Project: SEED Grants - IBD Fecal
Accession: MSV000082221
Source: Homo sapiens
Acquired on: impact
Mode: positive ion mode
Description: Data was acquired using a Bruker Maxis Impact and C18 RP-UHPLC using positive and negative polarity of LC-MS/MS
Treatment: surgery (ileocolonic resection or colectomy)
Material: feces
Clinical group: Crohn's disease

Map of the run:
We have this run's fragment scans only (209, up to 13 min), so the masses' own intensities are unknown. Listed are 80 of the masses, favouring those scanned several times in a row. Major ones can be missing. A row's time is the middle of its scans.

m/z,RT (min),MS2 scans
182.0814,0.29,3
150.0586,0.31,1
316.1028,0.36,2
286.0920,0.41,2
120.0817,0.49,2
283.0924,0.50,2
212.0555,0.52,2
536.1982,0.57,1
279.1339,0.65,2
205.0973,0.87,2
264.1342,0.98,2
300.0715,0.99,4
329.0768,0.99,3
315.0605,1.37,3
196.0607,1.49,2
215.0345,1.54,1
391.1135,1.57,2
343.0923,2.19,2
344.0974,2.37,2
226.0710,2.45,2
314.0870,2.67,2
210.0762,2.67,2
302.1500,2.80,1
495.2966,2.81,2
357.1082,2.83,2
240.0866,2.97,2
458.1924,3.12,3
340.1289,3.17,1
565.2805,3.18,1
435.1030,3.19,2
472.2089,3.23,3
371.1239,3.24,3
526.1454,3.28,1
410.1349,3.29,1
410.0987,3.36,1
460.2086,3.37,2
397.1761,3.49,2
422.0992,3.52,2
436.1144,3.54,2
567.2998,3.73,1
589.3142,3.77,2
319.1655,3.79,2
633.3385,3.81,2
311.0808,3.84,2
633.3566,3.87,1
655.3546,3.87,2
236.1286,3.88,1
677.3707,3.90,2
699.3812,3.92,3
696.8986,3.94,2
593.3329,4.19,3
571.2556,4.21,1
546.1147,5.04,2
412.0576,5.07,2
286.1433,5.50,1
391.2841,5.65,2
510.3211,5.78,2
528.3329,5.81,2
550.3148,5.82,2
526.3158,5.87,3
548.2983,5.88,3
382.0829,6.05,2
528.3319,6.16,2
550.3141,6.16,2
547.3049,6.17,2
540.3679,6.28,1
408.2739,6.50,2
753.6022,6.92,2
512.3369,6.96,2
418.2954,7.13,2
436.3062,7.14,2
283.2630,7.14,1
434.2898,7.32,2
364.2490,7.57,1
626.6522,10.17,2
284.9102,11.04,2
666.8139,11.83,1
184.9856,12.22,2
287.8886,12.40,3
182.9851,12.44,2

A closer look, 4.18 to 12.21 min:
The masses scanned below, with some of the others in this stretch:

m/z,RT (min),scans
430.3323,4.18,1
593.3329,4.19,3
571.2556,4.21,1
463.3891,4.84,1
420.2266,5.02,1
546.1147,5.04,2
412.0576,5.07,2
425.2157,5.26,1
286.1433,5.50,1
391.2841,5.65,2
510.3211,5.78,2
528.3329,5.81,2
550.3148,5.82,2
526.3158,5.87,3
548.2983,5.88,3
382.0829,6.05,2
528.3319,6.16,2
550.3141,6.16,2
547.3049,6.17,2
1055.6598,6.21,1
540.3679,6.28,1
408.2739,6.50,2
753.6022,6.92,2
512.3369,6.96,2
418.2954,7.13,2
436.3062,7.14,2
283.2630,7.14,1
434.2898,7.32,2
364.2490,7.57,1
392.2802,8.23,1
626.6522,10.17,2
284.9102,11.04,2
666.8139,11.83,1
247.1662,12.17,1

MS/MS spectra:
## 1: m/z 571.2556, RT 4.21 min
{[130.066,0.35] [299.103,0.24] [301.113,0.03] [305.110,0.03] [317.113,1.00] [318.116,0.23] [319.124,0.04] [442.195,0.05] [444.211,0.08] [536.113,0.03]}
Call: Likely formula C32H34N4O6 ([M+H]+, ion C32H35N4O6+).
Fragment ions:
442.195 C30H24N3O+
317.113 C16H17N2O5+
299.103 C16H15N2O4+
130.066 C9H8N+

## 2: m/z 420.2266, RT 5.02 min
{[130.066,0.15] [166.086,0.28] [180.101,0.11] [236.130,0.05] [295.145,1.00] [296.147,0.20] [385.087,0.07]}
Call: Best ion formula, uncertain: C25H30N3O3+.
Fragment ions:
295.145 C18H19N2O2+
236.130 C13H18NO3+
166.086 C9H12NO2+
130.066 C9H8N+

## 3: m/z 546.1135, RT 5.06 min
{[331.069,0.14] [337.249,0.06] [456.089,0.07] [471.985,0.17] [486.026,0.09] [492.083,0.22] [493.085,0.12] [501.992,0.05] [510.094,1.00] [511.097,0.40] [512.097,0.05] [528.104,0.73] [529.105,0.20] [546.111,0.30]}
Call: Likely formula C27H19N3O10 ([M+H]+, ion C27H20N3O10+). This scan alone may not settle the call.
Fragment ions:
546.111 C27H20N3O10+ (precursor)
528.104 C27H18N3O9+
510.094 C27H16N3O8+
492.083 C27H14N3O7+
331.069 C16H13NO7+•

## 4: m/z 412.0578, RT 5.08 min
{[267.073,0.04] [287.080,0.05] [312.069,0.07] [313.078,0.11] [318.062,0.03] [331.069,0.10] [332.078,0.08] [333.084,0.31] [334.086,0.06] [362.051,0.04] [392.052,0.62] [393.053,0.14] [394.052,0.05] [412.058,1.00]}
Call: [M+H]+ of C17H12F3N3O4S, probably Carboxylic acid celecoxib, NS(=O)(=O)c1ccc(-n2nc(C(F)(F)F)cc2-c2ccc(C(=O)O)cc2)cc1.
Ranked candidates for C17H12F3N3O4S [M+H]+:
Carboxylic acid celecoxib, NS(=O)(=O)c1ccc(-n2nc(C(F)(F)F)cc2-c2ccc(C(=O)O)cc2)cc1, p=0.82
other, p=0.18
Fragment ions:
412.058 C17H13F3N3O4S+ (precursor)
392.052 C17H12F2N3O4S+
333.084 C17H12F3N2O2+ from *c1ccc(-n2nc(C(F)(F)F)cc2-c2ccc(C(=O)O)cc2)cc1
332.078 C17H11F3N2O2+•
331.069 C17H10F3N2O2+ from *c1ccc(-n2nc(C(F)(F)F)cc2-c2ccc(C(=O)O)cc2)cc1
313.078 C17H11F2N2O2+
312.069 C17H11FNO4+
287.080 C16H10F3N2+
267.073 C16H9F2N2+

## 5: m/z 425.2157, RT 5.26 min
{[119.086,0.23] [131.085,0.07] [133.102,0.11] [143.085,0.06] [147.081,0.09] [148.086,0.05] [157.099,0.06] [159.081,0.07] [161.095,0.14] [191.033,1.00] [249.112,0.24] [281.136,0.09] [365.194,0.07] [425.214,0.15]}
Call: Fragments with one fitting formula: 133.102 C10H13+, 119.086 C9H11+. No formula scored well. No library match.

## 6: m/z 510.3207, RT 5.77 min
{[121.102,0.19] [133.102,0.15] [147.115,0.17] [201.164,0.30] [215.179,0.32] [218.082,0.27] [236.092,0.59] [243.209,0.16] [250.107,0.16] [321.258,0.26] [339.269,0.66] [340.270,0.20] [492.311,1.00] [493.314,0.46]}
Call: Best ion formula, uncertain: C31H44NO5+.
Ranked candidates for C31H45NO6 [M+H-H2O]+:
CC(CCC(=O)Nc1ccc(O)c(C(=O)O)c1)C1CCC2C3CCC4CC(O)CCC4(C)C3CC(O)C12C (in silico), p=0.20
other, p=0.80
Fragment ions:
492.311 C31H42NO4+
339.269 C24H35O+
321.258 C24H33+
250.107 C13H16NO4+
236.092 C12H14NO4+
218.082 C12H12NO3+
215.179 C16H23+
201.164 C15H21+
133.102 C10H13+
121.102 C9H13+

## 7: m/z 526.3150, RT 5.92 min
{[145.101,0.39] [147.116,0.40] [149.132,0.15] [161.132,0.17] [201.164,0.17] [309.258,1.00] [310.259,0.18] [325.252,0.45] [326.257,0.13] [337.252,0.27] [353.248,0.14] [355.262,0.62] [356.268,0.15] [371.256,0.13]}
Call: Fragments with one fitting formula: 161.132 C12H17+, 145.101 C11H13+. No formula scored well. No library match.

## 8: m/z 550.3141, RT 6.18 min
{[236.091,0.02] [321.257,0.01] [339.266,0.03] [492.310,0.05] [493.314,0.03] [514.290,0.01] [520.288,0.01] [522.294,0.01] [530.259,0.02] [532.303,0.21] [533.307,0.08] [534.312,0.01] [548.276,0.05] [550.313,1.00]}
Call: Likely formula C31H45NO6 ([M+Na]+, ion C31H45NNaO6+). Likely class: Steroids and steroid derivatives. This scan alone may not settle the call.
Ranked candidates for C31H45NO6 [M+Na]+:
CC(CCC(=O)Nc1ccc(O)c(C(=O)O)c1)C1CCC2C3CCC4CC(O)CCC4(C)C3CC(O)C12C (in silico), p=0.11
CC(CCC(=O)Nc1ccc(O)c(C(=O)O)c1)C1CCC2C3C(O)CC4CC(O)CCC4(C)C3CCC12C, p=0.07
other, p=0.82
Fragment ions:
550.313 C31H45NNaO6+ (precursor)
532.303 C31H43NNaO5+
339.266 C22H36NaO+
236.091 C10H15NNaO4+

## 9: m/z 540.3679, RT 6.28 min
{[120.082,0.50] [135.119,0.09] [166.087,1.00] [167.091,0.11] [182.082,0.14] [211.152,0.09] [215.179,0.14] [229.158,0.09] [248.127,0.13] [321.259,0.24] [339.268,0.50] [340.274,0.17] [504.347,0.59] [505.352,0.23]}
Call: [M+H]+ of C33H49NO5, probably Phe-DCA, CC(CCC(=O)NC(Cc1ccccc1)C(=O)O)C1CCC2C3CCC4CC(O)CCC4(C)C3CC(O)C12C. Likely class: Steroids and steroid derivatives.
Ranked candidates for C33H49NO5 [M+H]+:
Phe-DCA, CC(CCC(=O)NC(Cc1ccccc1)C(=O)O)C1CCC2C3CCC4CC(O)CCC4(C)C3CC(O)C12C, p=0.72
Phenylalanine conjugated chenodeoxycholic acid, CC(CCC(=O)NC(Cc1ccccc1)C(=O)O)C1CCC2C3C(O)CC4CC(O)CCC4(C)C3CCC12C, p=0.04
other, p=0.24
Fragment ions:
504.347 C33H46NO3+
339.268 C24H35O+
321.259 C24H33+
229.158 C16H21O+
215.179 C16H23+
182.082 C9H12NO3+
166.087 C9H12NO2+ from *NC(Cc1ccccc1)C(=O)O

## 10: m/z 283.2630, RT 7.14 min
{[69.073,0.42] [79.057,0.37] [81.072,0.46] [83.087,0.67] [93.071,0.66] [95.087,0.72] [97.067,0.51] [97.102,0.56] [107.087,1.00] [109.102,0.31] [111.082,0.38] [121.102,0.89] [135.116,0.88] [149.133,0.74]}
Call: Ion formula C18H35O2+; adduct and structure open. This scan alone may not settle the call.

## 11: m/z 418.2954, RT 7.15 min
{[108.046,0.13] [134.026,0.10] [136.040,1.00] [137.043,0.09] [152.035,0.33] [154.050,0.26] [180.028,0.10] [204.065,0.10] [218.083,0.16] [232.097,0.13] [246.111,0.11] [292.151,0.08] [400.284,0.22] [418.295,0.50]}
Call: A weak lead: FA 18:1 amide of 5-aminosalicylic acid, C25H39NO4, [M+H]+.
Fragment ions:
418.295 C25H40NO4+ (precursor)
400.284 C25H38NO3+
232.097 C13H14NO3+
204.065 C11H10NO3+
154.050 C7H8NO3+
152.035 C7H6NO3+
136.040 C7H6NO2+
108.046 C6H6NO+

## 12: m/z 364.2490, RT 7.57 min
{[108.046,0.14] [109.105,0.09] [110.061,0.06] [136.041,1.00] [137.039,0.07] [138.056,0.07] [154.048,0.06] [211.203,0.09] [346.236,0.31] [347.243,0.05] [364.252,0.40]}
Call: Likely 2-hydroxy-5-(tetradecanoylamino)benzoic acid, CCCCCCCCCCCCCC(=O)Nc1ccc(O)c(C(=O)O)c1 or a close isomer (C21H33NO4, [M+H]+). This scan alone may not settle the call.
Fragment ions:
364.252 C21H34NO4+ (precursor)
138.056 C7H8NO2+
136.041 C7H6NO2+
110.061 C6H8NO+

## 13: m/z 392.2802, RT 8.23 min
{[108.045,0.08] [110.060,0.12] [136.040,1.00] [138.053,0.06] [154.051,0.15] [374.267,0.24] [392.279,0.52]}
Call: Likely 5-(hexadecanoylamino)-2-hydroxybenzoic acid, CCCCCCCCCCCCCCCC(=O)Nc1ccc(O)c(C(=O)O)c1 or a close isomer (C23H37NO4, [M+H]+). Likely class: Benzene and substituted derivatives.
Fragment ions:
392.279 C23H38NO4+ (precursor)
136.040 C7H6NO2+
110.060 C6H8NO+
108.045 C6H6NO+

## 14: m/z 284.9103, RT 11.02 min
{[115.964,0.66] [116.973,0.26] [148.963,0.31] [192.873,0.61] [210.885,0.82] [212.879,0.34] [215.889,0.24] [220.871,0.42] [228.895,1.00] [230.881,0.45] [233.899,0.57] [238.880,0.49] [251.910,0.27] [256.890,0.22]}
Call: Reads as inorganic or metal-containing ion.

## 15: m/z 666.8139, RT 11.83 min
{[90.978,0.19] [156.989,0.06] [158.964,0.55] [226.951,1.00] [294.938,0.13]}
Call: Reads as inorganic or metal-containing ion.

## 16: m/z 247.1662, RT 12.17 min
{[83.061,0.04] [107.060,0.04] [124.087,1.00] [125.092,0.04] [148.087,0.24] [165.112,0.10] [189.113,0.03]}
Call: Best ion formula, uncertain: C12H19N6+.
Fragment ions:
148.087 C8H10N3+
124.087 C6H10N3+

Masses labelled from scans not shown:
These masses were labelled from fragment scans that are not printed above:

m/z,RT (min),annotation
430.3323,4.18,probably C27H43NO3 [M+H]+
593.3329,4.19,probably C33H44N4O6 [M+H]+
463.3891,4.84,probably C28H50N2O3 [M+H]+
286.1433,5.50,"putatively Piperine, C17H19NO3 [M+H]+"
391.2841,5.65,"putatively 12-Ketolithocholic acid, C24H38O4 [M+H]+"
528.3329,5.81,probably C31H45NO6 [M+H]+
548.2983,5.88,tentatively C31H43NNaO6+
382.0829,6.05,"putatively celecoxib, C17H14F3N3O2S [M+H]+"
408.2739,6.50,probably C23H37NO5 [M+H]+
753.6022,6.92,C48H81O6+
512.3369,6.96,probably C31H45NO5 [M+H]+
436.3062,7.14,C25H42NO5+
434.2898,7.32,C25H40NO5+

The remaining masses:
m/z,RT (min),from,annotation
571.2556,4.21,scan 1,probably C32H34N4O6 [M+H]+
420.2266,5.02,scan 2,tentatively C25H30N3O3+
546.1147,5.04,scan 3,probably C27H19N3O10 [M+H]+
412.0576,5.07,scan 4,"likely Carboxylic acid celecoxib, C17H12F3N3O4S [M+H]+"
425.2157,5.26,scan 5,no label
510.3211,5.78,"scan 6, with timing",probably [M+H-H2O]+ of the molecule that gives 528.3329 (C31H45NO6)
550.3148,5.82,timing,probably [M+Na]+ of the molecule that gives 528.3329 (C31H45NO6)
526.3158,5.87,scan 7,no label
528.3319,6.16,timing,probably [M+H]+ of the molecule that gives 550.3141 (C31H45NO6)
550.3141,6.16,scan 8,probably C31H45NO6 [M+Na]+
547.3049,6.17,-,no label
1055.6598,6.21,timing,probably [2M+H]+ of the molecule that gives 550.3141 (C31H45NO6)
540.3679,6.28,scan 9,"likely Phe-DCA, C33H49NO5 [M+H]+"
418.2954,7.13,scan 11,"tentatively FA 18:1 amide of 5-aminosalicylic acid, C25H39NO4 [M+H]+"
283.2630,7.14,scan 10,probably C18H35O2+
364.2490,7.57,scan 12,"likely 2-hydroxy-5-(tetradecanoylamino)benzoic acid or an isomer, C21H33NO4 [M+H]+"
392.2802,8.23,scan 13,"likely 5-(hexadecanoylamino)-2-hydroxybenzoic acid or an isomer, C23H37NO4 [M+H]+"
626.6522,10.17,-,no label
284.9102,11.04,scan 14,probably an inorganic or metal-containing ion
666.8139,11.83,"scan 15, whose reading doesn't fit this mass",no label
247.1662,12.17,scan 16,tentatively C12H19N6+

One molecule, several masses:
- At 5.81 min, 3 masses probably come from one molecule, C31H45NO6: 528.3329 [M+H]+, 550.3148 [M+Na]+ and 510.3211 [M+H-H2O]+.
- At 6.16 min, 3 masses probably come from one molecule, C31H45NO6: 550.3141 [M+Na]+, 528.3319 [M+H]+ and 1055.6598 [2M+H]+.